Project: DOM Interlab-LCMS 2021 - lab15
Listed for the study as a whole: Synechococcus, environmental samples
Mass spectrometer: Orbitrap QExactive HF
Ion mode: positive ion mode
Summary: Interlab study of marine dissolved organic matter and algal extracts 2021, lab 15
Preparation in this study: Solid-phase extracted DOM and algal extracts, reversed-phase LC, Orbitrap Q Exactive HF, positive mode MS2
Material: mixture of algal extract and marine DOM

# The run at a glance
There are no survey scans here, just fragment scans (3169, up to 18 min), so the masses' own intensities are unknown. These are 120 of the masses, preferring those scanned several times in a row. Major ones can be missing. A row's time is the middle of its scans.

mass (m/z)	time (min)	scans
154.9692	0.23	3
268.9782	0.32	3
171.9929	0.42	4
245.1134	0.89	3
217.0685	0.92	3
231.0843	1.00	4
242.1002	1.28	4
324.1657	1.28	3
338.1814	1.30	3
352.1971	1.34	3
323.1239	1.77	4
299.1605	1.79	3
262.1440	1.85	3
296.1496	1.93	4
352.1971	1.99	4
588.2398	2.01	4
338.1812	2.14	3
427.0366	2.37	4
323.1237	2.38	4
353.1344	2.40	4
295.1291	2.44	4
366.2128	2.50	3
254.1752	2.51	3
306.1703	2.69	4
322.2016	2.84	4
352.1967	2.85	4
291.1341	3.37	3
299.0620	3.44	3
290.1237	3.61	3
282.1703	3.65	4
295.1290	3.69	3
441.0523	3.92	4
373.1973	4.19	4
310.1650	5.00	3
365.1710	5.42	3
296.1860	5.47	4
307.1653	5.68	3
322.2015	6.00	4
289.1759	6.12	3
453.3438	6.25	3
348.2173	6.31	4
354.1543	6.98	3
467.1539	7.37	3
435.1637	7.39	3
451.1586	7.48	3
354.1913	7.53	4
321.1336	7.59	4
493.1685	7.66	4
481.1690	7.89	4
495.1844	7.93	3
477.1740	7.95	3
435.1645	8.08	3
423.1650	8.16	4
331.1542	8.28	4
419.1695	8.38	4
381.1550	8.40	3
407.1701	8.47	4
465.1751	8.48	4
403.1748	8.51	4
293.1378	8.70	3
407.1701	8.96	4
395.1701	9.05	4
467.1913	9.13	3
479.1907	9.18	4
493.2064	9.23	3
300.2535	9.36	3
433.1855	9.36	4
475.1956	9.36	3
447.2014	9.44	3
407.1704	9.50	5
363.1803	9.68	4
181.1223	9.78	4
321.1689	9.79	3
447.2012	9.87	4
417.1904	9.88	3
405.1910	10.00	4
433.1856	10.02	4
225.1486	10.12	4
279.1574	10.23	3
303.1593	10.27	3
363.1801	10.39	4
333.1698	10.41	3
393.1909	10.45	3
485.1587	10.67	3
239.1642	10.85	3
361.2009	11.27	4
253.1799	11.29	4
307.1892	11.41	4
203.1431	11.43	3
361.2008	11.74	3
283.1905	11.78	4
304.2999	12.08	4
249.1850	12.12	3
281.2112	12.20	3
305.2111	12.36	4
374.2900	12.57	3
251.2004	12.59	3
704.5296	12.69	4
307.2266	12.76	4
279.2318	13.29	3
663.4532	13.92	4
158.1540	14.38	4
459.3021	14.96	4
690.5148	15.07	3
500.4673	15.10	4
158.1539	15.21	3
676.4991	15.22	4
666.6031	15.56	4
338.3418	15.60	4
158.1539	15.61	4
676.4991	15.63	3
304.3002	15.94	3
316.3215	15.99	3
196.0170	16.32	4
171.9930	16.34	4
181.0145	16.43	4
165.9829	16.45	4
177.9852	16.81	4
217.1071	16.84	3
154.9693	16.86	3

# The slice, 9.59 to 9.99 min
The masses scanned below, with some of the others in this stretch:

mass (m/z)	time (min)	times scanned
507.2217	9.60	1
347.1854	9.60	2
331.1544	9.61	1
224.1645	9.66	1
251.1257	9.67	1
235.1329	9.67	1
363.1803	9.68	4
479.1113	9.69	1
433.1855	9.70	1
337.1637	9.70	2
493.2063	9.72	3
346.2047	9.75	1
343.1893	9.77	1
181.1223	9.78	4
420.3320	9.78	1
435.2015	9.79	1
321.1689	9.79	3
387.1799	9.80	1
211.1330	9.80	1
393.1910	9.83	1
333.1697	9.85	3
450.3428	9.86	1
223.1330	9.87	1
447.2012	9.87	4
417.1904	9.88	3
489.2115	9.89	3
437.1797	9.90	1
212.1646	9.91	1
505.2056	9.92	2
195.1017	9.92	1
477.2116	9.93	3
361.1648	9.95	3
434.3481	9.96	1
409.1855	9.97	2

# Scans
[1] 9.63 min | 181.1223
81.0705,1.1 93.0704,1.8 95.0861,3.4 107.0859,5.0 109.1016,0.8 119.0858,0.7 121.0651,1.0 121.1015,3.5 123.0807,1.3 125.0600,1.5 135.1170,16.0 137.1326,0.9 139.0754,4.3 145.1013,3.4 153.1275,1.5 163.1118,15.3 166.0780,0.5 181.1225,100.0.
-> Level 2: Dihydroactinidiolide | C11H16O2 | [M+H]+ | CC1(C)CCCC2(C)OC(=O)C=C12.
Peaks: 81.0705 = C6H9+; 93.0704 = C7H9+; 95.0861 = C7H11+; 107.0859 = C8H11+; 109.1016 = C8H13+; 119.0858 = C9H11+; 121.1015 = C9H13+; 123.0807 = C8H11O+; 125.0600 = C7H9O2+; 135.1170 = C10H15+; 137.1326 = C10H17+; 139.0754 = C8H11O2+; 145.1013 = C11H13+; 153.1275 = C10H17O+; 163.1118 = C11H15O+; 181.1225 = C11H17O2+ precursor

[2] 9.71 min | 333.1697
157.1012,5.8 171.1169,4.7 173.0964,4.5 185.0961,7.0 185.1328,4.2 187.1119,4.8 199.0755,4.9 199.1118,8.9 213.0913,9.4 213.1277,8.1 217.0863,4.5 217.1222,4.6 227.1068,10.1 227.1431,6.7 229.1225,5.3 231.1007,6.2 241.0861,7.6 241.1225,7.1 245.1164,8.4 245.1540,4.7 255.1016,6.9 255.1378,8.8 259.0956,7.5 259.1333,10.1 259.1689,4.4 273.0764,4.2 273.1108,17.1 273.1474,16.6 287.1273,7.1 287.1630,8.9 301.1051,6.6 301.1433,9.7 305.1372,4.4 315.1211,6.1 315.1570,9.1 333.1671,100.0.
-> Precursor loses CH4O to 301.1433, C2H2O3 to 259.1689, C6H10O4 to 187.1119, C6H10O5 to 171.1169. Small ions: 171.1169 C13H15+, 157.1012 C12H13+. Formula: undetermined. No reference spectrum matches.

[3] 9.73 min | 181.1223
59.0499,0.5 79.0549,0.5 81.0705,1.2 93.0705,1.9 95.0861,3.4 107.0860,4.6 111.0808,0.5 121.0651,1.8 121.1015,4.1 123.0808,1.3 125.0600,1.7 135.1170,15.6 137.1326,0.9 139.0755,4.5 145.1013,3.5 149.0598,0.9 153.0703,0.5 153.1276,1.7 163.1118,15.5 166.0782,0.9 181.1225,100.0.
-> [M+H]+ of Dihydroactinidiolide (C11H16O2); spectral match. CC1(C)CCCC2(C)OC(=O)C=C12.
Peaks: 59.0499 = C3H7O+; 81.0705 = C6H9+; 93.0705 = C7H9+; 95.0861 = C7H11+; 107.0860 = C8H11+; 121.1015 = C9H13+; 123.0808 = C8H11O+; 125.0600 = C7H9O2+; 135.1170 = C10H15+; 137.1326 = C10H17+; 139.0755 = C8H11O2+; 145.1013 = C11H13+; 153.1276 = C10H17O+; 163.1118 = C11H15O+; 181.1225 = C11H17O2+ precursor

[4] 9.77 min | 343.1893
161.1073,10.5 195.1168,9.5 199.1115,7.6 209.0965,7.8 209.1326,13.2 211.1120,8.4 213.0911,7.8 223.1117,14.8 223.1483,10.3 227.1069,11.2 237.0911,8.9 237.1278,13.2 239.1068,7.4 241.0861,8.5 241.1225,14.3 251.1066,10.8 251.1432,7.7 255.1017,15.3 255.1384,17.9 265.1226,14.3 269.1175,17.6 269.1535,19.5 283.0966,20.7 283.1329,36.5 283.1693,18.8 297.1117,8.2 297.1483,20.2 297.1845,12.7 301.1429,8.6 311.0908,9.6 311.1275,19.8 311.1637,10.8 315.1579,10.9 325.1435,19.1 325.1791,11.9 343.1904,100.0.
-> The ion is C21H27O4+. Possibly formed in the source.
Peaks: 195.1168 = C15H15+; 199.1115 = C14H15O+; 209.0965 = C15H13O+; 209.1326 = C16H17+; 211.1120 = C15H15O+; 213.0911 = C14H13O2+; 223.1117 = C16H15O+; 223.1483 = C17H19+; 227.1069 = C15H15O2+; 237.1278 = C17H17O+; 239.1068 = C16H15O2+; 241.0861 = C15H13O3+; 241.1225 = C16H17O2+; 251.1432 = C18H19O+; 255.1017 = C16H15O3+; 255.1384 = C17H19O2+; 265.1226 = C18H17O2+; 269.1175 = C17H17O3+; 269.1535 = C18H21O2+; 283.1329 = C18H19O3+; 283.1693 = C19H23O2+; 297.1483 = C19H21O3+; 343.1904 = C21H27O4+ precursor

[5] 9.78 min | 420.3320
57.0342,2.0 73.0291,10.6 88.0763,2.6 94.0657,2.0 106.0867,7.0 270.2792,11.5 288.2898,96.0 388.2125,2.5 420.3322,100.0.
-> Ion formula probably C22H46NO6+.
Peaks: 73.0291 = C3H5O2+; 106.0867 = C4H12NO2+; 270.2792 = C17H36NO+; 288.2898 = C17H38NO2+; 420.3322 = C22H46NO6+ precursor

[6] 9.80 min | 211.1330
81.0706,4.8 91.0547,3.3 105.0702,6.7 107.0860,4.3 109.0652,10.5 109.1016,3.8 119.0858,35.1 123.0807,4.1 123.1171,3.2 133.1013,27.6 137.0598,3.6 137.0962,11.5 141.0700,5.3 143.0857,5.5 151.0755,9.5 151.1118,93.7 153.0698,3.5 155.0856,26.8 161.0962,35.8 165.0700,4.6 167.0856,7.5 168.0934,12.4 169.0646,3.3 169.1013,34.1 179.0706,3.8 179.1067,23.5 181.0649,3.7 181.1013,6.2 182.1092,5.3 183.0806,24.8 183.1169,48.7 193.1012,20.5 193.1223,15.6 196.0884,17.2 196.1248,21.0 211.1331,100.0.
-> C12H19O3+; most likely C12H18O3 as [M+H]+. No structure assigned. A better scan would help confirm this.
Peaks: 81.0706 = C6H9+; 105.0702 = C8H9+; 107.0860 = C8H11+; 109.0652 = C7H9O+; 109.1016 = C8H13+; 119.0858 = C9H11+; 123.0807 = C8H11O+; 133.1013 = C10H13+; 137.0962 = C9H13O+; 141.0700 = C11H9+; 143.0857 = C11H11+; 151.0755 = C9H11O2+; 151.1118 = C10H15O+; 161.0962 = C11H13O+; 179.1067 = C11H15O2+; 193.1223 = C12H17O2+; 211.1331 = C12H19O3+ precursor

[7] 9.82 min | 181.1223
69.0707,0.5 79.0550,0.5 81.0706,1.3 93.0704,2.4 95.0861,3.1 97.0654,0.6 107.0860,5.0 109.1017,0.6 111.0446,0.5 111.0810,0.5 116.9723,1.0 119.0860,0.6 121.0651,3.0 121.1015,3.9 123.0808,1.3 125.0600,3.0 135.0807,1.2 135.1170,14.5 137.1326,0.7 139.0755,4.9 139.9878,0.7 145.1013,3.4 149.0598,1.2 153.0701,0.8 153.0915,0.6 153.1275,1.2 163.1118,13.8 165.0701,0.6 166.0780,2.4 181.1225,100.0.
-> Neutral formula C11H16O2 ([M+H]+); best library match Dihydroactinidiolide, SMILES CC1(C)CCCC2(C)OC(=O)C=C12.
Peaks: 69.0707 = C5H9+; 79.0550 = C6H7+; 81.0706 = C6H9+; 93.0704 = C7H9+; 95.0861 = C7H11+; 97.0654 = C6H9O+; 107.0860 = C8H11+; 109.1017 = C8H13+; 111.0446 = C6H7O2+; 119.0860 = C9H11+; 121.0651 = C8H9O+; 121.1015 = C9H13+; 123.0808 = C8H11O+; 125.0600 = C7H9O2+; 135.1170 = C10H15+; 137.1326 = C10H17+; 139.0755 = C8H11O2+; 145.1013 = C11H13+; 153.1275 = C10H17O+; 163.1118 = C11H15O+; 181.1225 = C11H17O2+ precursor

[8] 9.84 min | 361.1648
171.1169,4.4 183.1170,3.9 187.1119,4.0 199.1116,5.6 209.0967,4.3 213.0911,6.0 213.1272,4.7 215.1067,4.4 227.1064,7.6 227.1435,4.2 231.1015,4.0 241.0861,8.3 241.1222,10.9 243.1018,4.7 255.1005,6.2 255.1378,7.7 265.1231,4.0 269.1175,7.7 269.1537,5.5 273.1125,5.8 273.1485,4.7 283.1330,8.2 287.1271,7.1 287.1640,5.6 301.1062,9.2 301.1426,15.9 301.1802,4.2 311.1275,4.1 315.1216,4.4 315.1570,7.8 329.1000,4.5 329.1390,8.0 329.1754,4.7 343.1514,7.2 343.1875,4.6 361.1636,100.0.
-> C20H25O6+; most likely C20H24O6 as [M+H]+. No structure assigned.
Peaks: 171.1169 = C13H15+; 183.1170 = C14H15+; 187.1119 = C13H15O+; 199.1116 = C14H15O+; 209.0967 = C15H13O+; 213.0911 = C14H13O2+; 213.1272 = C15H17O+; 215.1067 = C14H15O2+; 227.1064 = C15H15O2+; 227.1435 = C16H19O+; 231.1015 = C14H15O3+; 241.0861 = C15H13O3+; 241.1222 = C16H17O2+; 243.1018 = C15H15O3+; 255.1378 = C17H19O2+; 265.1231 = C18H17O2+; 269.1175 = C17H17O3+; 269.1537 = C18H21O2+; 273.1125 = C16H17O4+; 273.1485 = C17H21O3+; 283.1330 = C18H19O3+; 287.1640 = C18H23O3+; 329.1390 = C19H21O5+; 361.1636 = C20H25O6+ precursor

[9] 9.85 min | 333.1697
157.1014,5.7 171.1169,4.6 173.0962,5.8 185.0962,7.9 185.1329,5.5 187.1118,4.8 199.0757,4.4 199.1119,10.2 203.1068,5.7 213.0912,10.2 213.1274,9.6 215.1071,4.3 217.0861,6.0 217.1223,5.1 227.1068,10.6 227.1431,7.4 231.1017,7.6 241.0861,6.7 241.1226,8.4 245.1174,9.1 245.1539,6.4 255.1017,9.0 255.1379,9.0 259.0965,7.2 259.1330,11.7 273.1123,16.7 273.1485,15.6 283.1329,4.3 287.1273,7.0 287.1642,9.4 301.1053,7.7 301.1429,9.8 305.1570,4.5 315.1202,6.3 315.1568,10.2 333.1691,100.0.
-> The ion is C19H25O5+.
Peaks: 157.1014 = C12H13+; 171.1169 = C13H15+; 173.0962 = C12H13O+; 185.0962 = C13H13O+; 185.1329 = C14H17+; 187.1118 = C13H15O+; 199.0757 = C13H11O2+; 199.1119 = C14H15O+; 203.1068 = C13H15O2+; 213.0912 = C14H13O2+; 213.1274 = C15H17O+; 215.1071 = C14H15O2+; 217.0861 = C13H13O3+; 217.1223 = C14H17O2+; 227.1068 = C15H15O2+; 227.1431 = C16H19O+; 231.1017 = C14H15O3+; 241.1226 = C16H17O2+; 245.1174 = C15H17O3+; 245.1539 = C16H21O2+; 255.1017 = C16H15O3+; 255.1379 = C17H19O2+; 259.0965 = C15H15O4+; 259.1330 = C16H19O3+; 273.1123 = C16H17O4+; 273.1485 = C17H21O3+; 283.1329 = C18H19O3+; 287.1642 = C18H23O3+; 333.1691 = C19H25O5+ precursor

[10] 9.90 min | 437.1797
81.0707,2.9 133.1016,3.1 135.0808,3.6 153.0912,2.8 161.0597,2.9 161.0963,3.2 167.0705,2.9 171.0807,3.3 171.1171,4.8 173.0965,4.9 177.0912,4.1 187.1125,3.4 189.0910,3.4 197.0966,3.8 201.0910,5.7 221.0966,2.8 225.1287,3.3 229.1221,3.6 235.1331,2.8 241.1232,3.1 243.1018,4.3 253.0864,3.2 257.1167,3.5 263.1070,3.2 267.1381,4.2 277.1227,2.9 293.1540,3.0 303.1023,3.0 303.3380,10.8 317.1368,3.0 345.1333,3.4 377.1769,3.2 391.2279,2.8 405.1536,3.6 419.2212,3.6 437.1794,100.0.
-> Ion formula probably C22H29O9+. A better scan would help confirm this.
Peaks: 81.0707 = C6H9+; 133.1016 = C10H13+; 135.0808 = C9H11O+; 153.0912 = C9H13O2+; 161.0597 = C10H9O2+; 161.0963 = C11H13O+; 167.0705 = C9H11O3+; 171.0807 = C12H11O+; 171.1171 = C13H15+; 173.0965 = C12H13O+; 177.0912 = C11H13O2+; 187.1125 = C13H15O+; 189.0910 = C12H13O2+; 197.0966 = C14H13O+; 201.0910 = C13H13O2+; 221.0966 = C16H13O+; 225.1287 = C16H17O+; 229.1221 = C15H17O2+; 235.1331 = C14H19O3+; 241.1232 = C16H17O2+; 243.1018 = C15H15O3+; 267.1381 = C18H19O2+; 277.1227 = C19H17O2+; 293.1540 = C20H21O2+; 303.1023 = C20H15O3+; 345.1333 = C19H21O6+; 437.1794 = C22H29O9+ precursor

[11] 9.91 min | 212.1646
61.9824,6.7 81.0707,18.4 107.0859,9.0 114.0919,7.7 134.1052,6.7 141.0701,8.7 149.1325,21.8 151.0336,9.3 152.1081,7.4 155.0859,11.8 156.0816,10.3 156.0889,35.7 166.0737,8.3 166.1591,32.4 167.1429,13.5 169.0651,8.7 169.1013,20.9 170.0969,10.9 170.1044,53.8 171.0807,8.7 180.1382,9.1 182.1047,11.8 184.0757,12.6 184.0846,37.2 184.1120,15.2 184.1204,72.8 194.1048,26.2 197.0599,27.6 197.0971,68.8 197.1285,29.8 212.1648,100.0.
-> Ion formula probably C12H22NO2+.

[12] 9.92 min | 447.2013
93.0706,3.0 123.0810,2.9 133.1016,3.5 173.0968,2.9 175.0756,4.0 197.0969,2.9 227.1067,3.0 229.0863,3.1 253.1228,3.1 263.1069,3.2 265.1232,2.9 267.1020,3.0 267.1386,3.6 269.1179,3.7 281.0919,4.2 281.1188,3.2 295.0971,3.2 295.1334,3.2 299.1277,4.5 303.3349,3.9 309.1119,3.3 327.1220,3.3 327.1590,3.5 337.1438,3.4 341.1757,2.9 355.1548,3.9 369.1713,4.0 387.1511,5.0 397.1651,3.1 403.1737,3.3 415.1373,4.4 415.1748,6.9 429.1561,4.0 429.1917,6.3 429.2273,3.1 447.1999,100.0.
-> The ion is C24H31O8+.
Possible structures for C24H30O8 [M+H]+ (probability): Photobarbatusin i, CC(=O)OC1C(O)C2=C3C4(C)C1C(C)(C)C(=O)CC4C3(O)C(OC(C)=O)C1(CC1C)C2=O (0.13); not listed (0.87)
Peaks: 93.0706 = C7H9+; 123.0810 = C8H11O+; 133.1016 = C10H13+; 173.0968 = C12H13O+; 175.0756 = C11H11O2+; 197.0969 = C14H13O+; 227.1067 = C15H15O2+; 229.0863 = C14H13O3+; 253.1228 = C17H17O2+; 265.1232 = C18H17O2+; 267.1020 = C17H15O3+; 267.1386 = C18H19O2+; 269.1179 = C17H17O3+; 281.1188 = C18H17O3+; 295.1334 = C19H19O3+; 299.1277 = C18H19O4+; 327.1590 = C20H23O4+; 337.1438 = C21H21O4+; 341.1757 = C21H25O4+; 355.1548 = C21H23O5+; 369.1713 = C22H25O5+; 397.1651 = C23H25O6+; 429.1917 = C24H29O7+; 447.1999 = C24H31O8+ precursor

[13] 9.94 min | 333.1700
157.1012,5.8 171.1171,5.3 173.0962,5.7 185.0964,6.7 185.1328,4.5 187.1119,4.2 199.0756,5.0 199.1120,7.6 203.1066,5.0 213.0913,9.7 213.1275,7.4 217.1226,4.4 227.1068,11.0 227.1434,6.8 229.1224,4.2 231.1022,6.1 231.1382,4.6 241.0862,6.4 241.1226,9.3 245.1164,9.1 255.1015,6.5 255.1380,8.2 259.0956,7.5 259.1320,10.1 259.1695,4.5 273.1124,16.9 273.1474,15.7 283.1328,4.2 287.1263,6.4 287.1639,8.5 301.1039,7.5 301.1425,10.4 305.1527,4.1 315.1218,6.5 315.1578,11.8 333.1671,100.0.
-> Precursor loses C2H2O3 to 259.1695, C6H10O4 to 187.1119, C6H10O5 to 171.1171. Small ions: 173.0962 C12H13O+, 171.1171 C13H15+, 157.1012 C12H13+. Formula: undetermined. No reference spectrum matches.

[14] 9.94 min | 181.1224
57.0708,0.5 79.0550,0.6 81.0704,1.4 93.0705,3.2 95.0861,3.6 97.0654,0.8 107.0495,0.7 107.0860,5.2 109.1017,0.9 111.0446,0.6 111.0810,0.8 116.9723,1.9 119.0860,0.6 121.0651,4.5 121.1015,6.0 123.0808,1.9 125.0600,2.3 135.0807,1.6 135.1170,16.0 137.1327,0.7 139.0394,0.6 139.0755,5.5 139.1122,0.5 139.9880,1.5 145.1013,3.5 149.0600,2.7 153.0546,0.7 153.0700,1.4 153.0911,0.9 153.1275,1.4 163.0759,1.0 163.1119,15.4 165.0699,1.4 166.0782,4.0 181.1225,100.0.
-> Likely Dihydroactinidiolide, CC1(C)CCCC2(C)OC(=O)C=C12 (C11H16O2, [M+H]+).
Possible structures for C11H16O2 [M+H]+ (probability): Dihydroactinidiolide, CC1(C)CCCC2(C)OC(=O)C=C12 (0.82); not listed (0.18)
Peaks: 81.0704 = C6H9+; 93.0705 = C7H9+; 95.0861 = C7H11+; 97.0654 = C6H9O+; 107.0495 = C7H7O+; 107.0860 = C8H11+; 109.1017 = C8H13+; 111.0446 = C6H7O2+; 111.0810 = C7H11O+; 121.0651 = C8H9O+; 121.1015 = C9H13+; 123.0808 = C8H11O+; 125.0600 = C7H9O2+; 135.0807 = C9H11O+; 135.1170 = C10H15+; 137.1327 = C10H17+; 139.0755 = C8H11O2+; 145.1013 = C11H13+; 153.0911 = C9H13O2+; 153.1275 = C10H17O+; 163.1119 = C11H15O+; 181.1225 = C11H17O2+ precursor

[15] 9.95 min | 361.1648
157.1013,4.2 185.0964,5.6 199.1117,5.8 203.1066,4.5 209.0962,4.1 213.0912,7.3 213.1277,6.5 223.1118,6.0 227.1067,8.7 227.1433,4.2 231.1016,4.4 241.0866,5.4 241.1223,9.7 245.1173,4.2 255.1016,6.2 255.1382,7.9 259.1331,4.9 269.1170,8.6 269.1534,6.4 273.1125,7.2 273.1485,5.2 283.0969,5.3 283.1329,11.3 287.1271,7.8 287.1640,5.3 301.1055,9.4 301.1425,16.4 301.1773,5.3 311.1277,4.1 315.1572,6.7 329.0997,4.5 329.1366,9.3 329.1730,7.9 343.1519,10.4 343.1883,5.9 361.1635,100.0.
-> C20H25O6+; most likely C20H24O6 as [M+H]+. No structure assigned.
Peaks: 157.1013 = C12H13+; 185.0964 = C13H13O+; 199.1117 = C14H15O+; 203.1066 = C13H15O2+; 209.0962 = C15H13O+; 213.0912 = C14H13O2+; 213.1277 = C15H17O+; 223.1118 = C16H15O+; 227.1067 = C15H15O2+; 227.1433 = C16H19O+; 231.1016 = C14H15O3+; 241.0866 = C15H13O3+; 241.1223 = C16H17O2+; 245.1173 = C15H17O3+; 255.1016 = C16H15O3+; 255.1382 = C17H19O2+; 259.1331 = C16H19O3+; 269.1170 = C17H17O3+; 269.1534 = C18H21O2+; 273.1125 = C16H17O4+; 273.1485 = C17H21O3+; 283.0969 = C17H15O4+; 283.1329 = C18H19O3+; 287.1640 = C18H23O3+; 311.1277 = C19H19O4+; 361.1635 = C20H25O6+ precursor

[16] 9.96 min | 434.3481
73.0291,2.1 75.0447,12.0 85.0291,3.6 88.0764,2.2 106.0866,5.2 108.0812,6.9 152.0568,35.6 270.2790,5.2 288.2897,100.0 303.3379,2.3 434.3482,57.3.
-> The ion is C23H48NO6+. A better scan would help confirm this.
Peaks: 75.0447 = C3H7O2+; 106.0866 = C4H12NO2+; 108.0812 = C7H10N+; 270.2790 = C17H36NO+; 288.2897 = C17H38NO2+; 434.3482 = C23H48NO6+ precursor

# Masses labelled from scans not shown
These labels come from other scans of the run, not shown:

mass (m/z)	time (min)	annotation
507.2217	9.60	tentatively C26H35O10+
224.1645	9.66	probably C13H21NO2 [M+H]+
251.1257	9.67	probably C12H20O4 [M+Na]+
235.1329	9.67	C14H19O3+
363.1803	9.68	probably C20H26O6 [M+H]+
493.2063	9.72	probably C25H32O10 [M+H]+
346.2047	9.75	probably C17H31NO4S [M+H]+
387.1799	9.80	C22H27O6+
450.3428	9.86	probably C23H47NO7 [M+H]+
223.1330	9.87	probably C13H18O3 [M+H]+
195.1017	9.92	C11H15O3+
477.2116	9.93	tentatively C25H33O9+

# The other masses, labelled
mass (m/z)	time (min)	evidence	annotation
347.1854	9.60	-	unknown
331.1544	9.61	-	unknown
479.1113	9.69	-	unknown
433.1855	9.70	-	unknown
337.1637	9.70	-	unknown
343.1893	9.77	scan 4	probably C21H27O4+
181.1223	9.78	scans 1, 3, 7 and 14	putatively Dihydroactinidiolide, C11H16O2 [M+H]+
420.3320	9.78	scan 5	tentatively C22H46NO6+
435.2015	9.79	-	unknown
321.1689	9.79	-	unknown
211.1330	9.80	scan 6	probably C12H18O3 [M+H]+
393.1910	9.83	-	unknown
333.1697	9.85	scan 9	C19H25O5+
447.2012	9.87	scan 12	C24H31O8+
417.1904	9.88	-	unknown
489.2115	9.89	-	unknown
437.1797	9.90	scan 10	tentatively C22H29O9+
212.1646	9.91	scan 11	tentatively C12H22NO2+
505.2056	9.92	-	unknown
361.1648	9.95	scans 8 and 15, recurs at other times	probably C20H24O6 [M+H]+ (perhaps background, or a peak's tail)
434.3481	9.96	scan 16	probably C23H48NO6+
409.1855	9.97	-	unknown